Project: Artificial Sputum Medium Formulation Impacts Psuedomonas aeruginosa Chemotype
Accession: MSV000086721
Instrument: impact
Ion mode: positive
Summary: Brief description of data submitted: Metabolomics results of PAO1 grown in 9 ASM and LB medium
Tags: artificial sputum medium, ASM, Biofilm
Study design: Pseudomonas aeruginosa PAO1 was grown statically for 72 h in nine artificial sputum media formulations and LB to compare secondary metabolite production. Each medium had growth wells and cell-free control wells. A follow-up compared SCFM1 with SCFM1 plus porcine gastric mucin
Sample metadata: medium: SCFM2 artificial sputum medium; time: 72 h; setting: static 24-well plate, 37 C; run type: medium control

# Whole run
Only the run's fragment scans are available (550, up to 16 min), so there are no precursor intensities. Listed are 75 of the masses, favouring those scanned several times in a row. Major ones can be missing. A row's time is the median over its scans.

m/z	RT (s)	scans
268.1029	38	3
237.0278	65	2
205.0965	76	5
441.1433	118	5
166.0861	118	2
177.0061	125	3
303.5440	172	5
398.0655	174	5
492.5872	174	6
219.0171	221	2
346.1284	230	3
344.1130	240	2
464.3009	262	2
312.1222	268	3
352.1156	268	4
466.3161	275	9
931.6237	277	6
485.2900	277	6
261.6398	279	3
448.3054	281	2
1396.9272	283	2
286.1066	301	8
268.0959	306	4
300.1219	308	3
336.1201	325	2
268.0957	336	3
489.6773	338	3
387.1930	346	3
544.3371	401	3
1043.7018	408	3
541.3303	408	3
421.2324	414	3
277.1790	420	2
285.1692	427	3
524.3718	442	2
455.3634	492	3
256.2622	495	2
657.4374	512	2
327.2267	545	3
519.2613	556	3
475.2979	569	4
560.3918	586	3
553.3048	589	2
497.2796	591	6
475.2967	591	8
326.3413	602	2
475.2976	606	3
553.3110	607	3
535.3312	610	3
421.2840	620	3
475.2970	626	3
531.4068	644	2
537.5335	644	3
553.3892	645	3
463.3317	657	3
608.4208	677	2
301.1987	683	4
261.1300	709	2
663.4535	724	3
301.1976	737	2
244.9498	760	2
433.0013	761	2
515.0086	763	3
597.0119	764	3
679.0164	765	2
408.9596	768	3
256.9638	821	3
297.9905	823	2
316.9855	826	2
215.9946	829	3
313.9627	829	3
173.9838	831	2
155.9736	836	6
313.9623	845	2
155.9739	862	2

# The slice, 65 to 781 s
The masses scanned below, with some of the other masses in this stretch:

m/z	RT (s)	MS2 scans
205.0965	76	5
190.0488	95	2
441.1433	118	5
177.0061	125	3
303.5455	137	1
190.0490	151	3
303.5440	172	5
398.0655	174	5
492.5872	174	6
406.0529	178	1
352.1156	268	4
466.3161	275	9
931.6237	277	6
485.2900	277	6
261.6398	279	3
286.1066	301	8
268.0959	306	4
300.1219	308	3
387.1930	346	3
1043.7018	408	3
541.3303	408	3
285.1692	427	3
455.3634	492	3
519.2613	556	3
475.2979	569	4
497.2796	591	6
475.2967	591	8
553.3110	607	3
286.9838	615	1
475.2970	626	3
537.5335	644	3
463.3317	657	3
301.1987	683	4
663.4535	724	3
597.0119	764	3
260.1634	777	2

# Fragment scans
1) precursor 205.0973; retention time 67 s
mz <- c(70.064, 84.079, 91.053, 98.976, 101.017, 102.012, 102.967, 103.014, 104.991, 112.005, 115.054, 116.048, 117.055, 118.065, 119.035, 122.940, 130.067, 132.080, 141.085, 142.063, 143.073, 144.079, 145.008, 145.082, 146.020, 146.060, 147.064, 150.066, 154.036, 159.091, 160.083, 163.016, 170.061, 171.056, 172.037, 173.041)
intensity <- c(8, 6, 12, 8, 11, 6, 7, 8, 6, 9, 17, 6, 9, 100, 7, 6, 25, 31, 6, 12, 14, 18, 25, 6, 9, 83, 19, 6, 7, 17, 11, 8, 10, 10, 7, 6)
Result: [M+H]+ of C11H12N2O2. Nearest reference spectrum Tryptophan, NC(Cc1c[nH]c2ccccc12)C(=O)O; the fit is partial, so an isomer is as likely. Class: Indoles and derivatives.
Peaks:
  170.061 C11H8NO+
  159.091 C10H11N2+
  146.060 C9H8NO+
  144.079 C10H10N+
  132.080 C9H10N+
  118.065 C8H8N+
  115.054 C9H7+
  91.053 C7H7+

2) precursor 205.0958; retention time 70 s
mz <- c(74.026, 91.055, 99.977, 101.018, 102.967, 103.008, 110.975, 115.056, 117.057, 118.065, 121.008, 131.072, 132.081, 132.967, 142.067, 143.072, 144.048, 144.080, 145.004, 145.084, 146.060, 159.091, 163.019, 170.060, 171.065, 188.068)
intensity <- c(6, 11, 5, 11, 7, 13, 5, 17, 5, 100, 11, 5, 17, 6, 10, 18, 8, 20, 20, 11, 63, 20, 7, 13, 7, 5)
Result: Level 3: C11H12N2O2 | [M+H]+ | Tryptophan or isomer | C(N)(Cc1c[nH]c2ccccc12)C(=O)O.
Peaks:
  170.060 C11H8NO+
  159.091 C10H11N2+
  146.060 C9H8NO+
  144.080 C10H10N+
  132.081 C9H10N+
  118.065 C8H8N+
  115.056 C9H7+
  91.055 C7H7+

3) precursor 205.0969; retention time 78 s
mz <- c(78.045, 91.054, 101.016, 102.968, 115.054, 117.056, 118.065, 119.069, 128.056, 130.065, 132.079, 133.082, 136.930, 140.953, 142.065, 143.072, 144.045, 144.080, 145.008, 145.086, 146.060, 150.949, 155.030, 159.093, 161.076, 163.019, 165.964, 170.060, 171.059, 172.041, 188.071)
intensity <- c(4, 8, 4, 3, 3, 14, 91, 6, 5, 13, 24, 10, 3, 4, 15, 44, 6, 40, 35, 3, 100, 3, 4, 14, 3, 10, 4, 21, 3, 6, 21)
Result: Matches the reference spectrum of Tryptophan. Formula C11H12N2O2, ion [M+H]+, structure NC(Cc1c[nH]c2ccccc12)C(=O)O. (Organoheterocyclic compounds / Indoles and derivatives).
Peaks:
  188.071 C11H10NO2+
  170.060 C11H8NO+
  159.093 C10H11N2+ tryptophan immonium
  146.060 C9H8NO+
  144.080 C10H10N+
  142.065 C10H8N+
  132.079 C9H10N+ from *Cc1c[nH]c2ccccc12
  130.065 C9H8N+ indolylmethyl (quinolinium)
  118.065 C8H8N+ from *c1c[nH]c2ccccc12
  115.054 C9H7+
  91.054 C7H7+

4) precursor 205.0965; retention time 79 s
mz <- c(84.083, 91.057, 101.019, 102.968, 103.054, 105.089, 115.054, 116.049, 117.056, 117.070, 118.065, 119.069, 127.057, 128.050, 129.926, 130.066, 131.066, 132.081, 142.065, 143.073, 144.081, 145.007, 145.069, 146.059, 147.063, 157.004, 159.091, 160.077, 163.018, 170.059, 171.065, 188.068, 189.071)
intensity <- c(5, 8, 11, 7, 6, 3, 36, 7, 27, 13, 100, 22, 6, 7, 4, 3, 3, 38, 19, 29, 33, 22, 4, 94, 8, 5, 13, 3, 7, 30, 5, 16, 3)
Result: [M+H]+ of Tryptophan (C11H12N2O2); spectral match. NC(Cc1c[nH]c2ccccc12)C(=O)O. Compound class: Indoles and derivatives.
Peaks:
  170.059 C11H8NO+
  159.091 C10H11N2+ tryptophan immonium
  146.059 C9H8NO+
  144.081 C10H10N+
  142.065 C10H8N+
  132.081 C9H10N+ from *Cc1c[nH]c2ccccc12
  130.066 C9H8N+ indolylmethyl (quinolinium)
  118.065 C8H8N+ from *c1c[nH]c2ccccc12
  117.070 C9H9+
  115.054 C9H7+

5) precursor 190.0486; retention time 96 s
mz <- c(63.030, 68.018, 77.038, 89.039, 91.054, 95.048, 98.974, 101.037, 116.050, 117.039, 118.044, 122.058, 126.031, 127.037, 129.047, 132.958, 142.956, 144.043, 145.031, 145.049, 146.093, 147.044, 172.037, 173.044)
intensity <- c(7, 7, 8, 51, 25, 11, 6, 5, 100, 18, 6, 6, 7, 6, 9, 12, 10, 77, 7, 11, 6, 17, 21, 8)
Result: C10H8NO3+; most likely C10H7NO3 as [M+H]+. No structure assigned. Confidence 0.89.
Peaks:
  147.044 C9H7O2+
  144.043 C9H6NO+
  116.050 C8H6N+
  91.054 C7H7+
  89.039 C7H5+
  77.038 C6H5+

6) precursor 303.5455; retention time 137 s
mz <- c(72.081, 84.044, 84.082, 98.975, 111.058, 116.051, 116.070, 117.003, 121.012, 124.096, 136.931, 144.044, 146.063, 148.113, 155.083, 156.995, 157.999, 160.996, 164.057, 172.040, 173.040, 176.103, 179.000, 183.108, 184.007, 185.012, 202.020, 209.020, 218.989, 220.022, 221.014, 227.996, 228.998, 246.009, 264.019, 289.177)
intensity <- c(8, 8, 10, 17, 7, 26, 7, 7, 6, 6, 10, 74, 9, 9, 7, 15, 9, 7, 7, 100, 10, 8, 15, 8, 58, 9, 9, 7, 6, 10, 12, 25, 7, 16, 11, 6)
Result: Unknown.

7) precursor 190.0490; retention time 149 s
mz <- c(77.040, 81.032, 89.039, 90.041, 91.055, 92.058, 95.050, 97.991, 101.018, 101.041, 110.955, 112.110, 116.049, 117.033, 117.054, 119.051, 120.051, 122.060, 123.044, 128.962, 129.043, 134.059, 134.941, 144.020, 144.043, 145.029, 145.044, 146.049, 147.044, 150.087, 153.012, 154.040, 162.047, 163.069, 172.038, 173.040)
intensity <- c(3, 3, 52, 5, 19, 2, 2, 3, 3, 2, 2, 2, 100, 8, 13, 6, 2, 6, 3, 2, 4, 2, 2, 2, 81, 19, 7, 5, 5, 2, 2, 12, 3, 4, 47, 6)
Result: C10H8NO3+; most likely C10H7NO3 as [M+H]+. No structure assigned. Confidence 0.96.
Peaks:
  172.038 C10H6NO2+
  147.044 C9H7O2+
  145.029 C9H5O2+
  144.043 C9H6NO+
  117.033 C8H5O+
  116.049 C8H6N+
  91.055 C7H7+
  89.039 C7H5+
Possible structures for C10H7NO3 [M+H]+ (probability):
  Kynurenic acid, O=C(O)c1cc(=O)c2ccccc2[nH]1 (0.10)
  not listed (0.90)

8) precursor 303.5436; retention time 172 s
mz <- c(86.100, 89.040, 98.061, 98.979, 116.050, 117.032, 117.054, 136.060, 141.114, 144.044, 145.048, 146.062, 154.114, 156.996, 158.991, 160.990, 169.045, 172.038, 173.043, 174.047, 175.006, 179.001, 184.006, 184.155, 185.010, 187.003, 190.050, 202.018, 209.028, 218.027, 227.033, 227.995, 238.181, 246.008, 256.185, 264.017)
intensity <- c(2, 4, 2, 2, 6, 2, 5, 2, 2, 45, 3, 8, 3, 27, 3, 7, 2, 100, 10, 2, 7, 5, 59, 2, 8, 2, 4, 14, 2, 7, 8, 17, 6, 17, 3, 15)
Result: No confident match or formula.

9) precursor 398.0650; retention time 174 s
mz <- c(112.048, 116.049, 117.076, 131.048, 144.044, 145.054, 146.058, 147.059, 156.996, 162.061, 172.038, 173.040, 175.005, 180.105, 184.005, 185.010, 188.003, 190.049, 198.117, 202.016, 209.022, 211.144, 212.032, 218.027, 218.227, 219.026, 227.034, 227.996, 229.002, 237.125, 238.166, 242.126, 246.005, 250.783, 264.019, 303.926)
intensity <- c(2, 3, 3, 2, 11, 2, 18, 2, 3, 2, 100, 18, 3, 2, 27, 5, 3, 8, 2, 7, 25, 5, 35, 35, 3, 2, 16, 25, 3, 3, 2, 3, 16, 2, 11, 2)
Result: Ranked ion formulas (unconfirmed): C15H16N3O8S+ 0.41.

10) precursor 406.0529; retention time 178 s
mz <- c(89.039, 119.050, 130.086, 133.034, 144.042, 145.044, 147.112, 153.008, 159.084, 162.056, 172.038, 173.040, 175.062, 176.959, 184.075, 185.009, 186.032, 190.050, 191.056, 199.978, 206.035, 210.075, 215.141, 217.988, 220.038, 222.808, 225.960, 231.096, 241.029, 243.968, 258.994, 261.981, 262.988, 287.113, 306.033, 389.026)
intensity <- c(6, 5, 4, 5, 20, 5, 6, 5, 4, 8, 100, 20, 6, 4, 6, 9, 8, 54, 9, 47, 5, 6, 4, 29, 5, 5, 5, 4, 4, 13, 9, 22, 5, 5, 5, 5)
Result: Ranked ion formulas (unconfirmed): C17H16N3O5S2+ 0.49; C13H16N3O10S+ 0.36.

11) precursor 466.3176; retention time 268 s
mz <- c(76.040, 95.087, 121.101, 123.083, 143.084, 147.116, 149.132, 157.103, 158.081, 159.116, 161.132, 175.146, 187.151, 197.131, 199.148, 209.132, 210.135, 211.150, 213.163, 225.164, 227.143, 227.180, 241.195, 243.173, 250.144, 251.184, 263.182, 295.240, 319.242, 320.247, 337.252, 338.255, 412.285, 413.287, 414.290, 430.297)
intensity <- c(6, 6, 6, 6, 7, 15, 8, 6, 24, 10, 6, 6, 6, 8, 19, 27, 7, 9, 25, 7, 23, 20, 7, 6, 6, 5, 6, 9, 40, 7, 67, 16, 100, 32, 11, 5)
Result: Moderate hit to glycocholic acid, C1C(O)C2C(CC(O)C3(C)C(C(C)CCC(=O)NCC(=O)O)CCC23)C2(C)CCC(O)CC12; C26H43NO6 as [M+H]+. The formula is firmer than the structure. The isomer glycohyocholic acid (CC(CCC(=O)NCC(=O)O)C1CCC2C3C(O)C(O)C4CC(O)CCC4(C)C3CCC12C) fits about as well. (Steroids and steroid derivatives).
Peaks:
  430.297 C26H40NO4+
  412.285 C26H38NO3+
  337.252 C24H33O+
  319.242 C24H31+
  241.195 C18H25+
  227.180 C17H23+
  227.143 C16H19O+
  225.164 C17H21+
  213.163 C16H21+
  211.150 C16H19+
  209.132 C16H17+
  199.148 C15H19+
  197.131 C15H17+
  161.132 C12H17+
  159.116 C12H15+
  158.081 C7H12NO3+
  147.116 C11H15+
  143.084 C11H11+
  121.101 C9H13+
  76.040 C2H6NO2+

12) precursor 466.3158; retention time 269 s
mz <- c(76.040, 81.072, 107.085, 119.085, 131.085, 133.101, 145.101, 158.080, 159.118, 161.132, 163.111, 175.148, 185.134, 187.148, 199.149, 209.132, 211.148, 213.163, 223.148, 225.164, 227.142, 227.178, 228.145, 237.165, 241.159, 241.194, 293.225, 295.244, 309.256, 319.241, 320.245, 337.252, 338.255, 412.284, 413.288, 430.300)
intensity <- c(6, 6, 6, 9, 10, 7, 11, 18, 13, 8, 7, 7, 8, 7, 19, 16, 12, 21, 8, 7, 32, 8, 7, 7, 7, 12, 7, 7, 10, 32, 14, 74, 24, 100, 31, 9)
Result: Level 3: C26H43NO6 | [M+H]+ | glycocholic acid or isomer | CC(CCC(=O)NCC(=O)O)C1CCC2C3C(O)CC4CC(O)CCC4(C)C3CC(O)C12C Alternative with the same formula: glycohyocholic acid (CC(CCC(=O)NCC(=O)O)C1CCC2C3C(O)C(O)C4CC(O)CCC4(C)C3CCC12C). Class: Lipids and lipid-like molecules / Steroids and steroid derivatives.
Peaks:
  412.284 C26H38NO3+
  337.252 C24H33O+
  319.241 C24H31+
  241.194 C18H25+
  237.165 C18H21+
  227.178 C17H23+
  227.142 C16H19O+
  225.164 C17H21+
  223.148 C17H19+
  213.163 C16H21+
  211.148 C16H19+
  209.132 C16H17+
  199.149 C15H19+
  187.148 C14H19+
  185.134 C14H17+
  161.132 C12H17+
  159.118 C12H15+
  158.080 C7H12NO3+
  145.101 C11H13+
  133.101 C10H13+
  131.085 C10H11+
  119.085 C9H11+
  107.085 C8H11+
  76.040 C2H6NO2+

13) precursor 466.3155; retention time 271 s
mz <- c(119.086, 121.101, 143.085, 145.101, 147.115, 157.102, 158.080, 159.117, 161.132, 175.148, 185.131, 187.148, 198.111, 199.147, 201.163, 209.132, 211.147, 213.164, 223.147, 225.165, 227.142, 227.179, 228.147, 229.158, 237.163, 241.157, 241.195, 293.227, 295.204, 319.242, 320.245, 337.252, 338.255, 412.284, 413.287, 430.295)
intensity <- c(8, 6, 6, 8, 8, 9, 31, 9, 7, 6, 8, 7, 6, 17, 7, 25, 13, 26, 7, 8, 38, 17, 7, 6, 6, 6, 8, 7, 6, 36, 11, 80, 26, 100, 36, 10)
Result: Level 3: C26H43NO6 | [M+H]+ | glycocholic acid or isomer | CC(CCC(=O)NCC(=O)O)C1CCC2C3C(O)CC4CC(O)CCC4(C)C3CC(O)C12C The spectrum does not separate it from glycohyocholic acid (CC(CCC(=O)NCC(=O)O)C1CCC2C3C(O)C(O)C4CC(O)CCC4(C)C3CCC12C).
Peaks:
  430.295 C26H40NO4+
  412.284 C26H38NO3+
  337.252 C24H33O+
  319.242 C24H31+
  241.195 C18H25+
  237.163 C18H21+
  229.158 C16H21O+
  227.179 C17H23+
  227.142 C16H19O+
  225.165 C17H21+
  223.147 C17H19+
  213.164 C16H21+
  211.147 C16H19+
  209.132 C16H17+
  201.163 C15H21+
  199.147 C15H19+
  185.131 C14H17+
  175.148 C13H19+
  161.132 C12H17+
  159.117 C12H15+
  158.080 C7H12NO3+
  157.102 C12H13+
  147.115 C11H15+
  145.101 C11H13+
  143.085 C11H11+
  121.101 C9H13+
  119.086 C9H11+

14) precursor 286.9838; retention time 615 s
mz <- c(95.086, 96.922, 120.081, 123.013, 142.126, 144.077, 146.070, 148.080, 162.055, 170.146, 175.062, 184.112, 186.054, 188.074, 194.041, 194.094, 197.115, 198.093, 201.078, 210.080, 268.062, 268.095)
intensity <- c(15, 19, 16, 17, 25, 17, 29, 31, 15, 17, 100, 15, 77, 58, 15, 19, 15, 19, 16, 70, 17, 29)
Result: Not annotated.

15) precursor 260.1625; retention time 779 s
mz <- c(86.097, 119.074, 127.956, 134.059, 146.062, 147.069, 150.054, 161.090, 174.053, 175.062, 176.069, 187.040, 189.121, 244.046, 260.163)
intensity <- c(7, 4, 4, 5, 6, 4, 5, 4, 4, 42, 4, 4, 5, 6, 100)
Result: Likely 2-heptyl-3-hydroxy-4(1H)-Quinolone, CCCCCCCc1nc2ccccc2c(O)c1O or a close isomer (C16H21NO2, [M+H]+). Confidence 0.73.
Peaks:
  260.163 C16H22NO2+ precursor
  176.069 C10H10NO2+
  174.053 C10H8NO2+
  150.054 C8H8NO2+
  134.059 C8H8NO+
  86.097 C5H12N+
Possible structures for C16H21NO2 [M+H]+ (probability):
  2-heptyl-3-hydroxy-4(1H)-Quinolone, CCCCCCCc1nc2ccccc2c(O)c1O (0.44)
  not listed (0.56)

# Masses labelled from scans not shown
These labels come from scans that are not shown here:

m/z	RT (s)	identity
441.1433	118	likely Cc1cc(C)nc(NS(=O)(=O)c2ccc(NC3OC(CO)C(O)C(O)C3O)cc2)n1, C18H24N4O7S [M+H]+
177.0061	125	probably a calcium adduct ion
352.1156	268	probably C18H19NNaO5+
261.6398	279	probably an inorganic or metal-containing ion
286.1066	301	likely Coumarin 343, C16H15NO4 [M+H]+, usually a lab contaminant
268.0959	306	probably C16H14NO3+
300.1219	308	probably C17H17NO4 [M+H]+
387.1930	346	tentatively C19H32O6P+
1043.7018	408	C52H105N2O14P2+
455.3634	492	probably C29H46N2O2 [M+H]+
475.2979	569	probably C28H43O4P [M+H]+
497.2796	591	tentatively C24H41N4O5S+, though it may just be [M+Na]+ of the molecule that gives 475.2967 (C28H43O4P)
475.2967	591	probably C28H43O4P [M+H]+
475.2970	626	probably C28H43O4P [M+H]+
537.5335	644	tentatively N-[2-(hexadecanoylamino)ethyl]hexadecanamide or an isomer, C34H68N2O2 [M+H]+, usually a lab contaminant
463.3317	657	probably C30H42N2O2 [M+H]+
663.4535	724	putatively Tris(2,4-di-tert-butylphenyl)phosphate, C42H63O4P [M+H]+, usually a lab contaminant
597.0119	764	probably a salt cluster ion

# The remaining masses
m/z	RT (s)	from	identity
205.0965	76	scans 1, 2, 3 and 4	putatively Tryptophan, C11H12N2O2 [M+H]+
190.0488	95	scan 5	probably C10H7NO3 [M+H]+
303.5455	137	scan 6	no label
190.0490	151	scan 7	probably C10H7NO3 [M+H]+
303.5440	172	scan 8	no label
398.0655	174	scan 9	no label
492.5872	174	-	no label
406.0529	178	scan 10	no label
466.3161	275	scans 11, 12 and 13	tentatively glycocholic acid or an isomer, C26H43NO6 [M+H]+
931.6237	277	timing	probably [2M+H]+ of the molecule that gives 466.3161 (tentatively glycocholic acid or an isomer)
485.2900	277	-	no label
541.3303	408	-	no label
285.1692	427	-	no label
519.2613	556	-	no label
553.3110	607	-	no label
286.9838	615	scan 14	no label
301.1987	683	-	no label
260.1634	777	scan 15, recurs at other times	likely 2-heptyl-3-hydroxy-4(1H)-Quinolone or an isomer, C16H21NO2 [M+H]+ (perhaps background, or a peak's tail)

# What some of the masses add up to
- At 275 s, 2 masses probably come from one molecule, tentatively glycocholic acid or an isomer (C26H43NO6): 466.3161 [M+H]+ and 931.6237 [2M+H]+.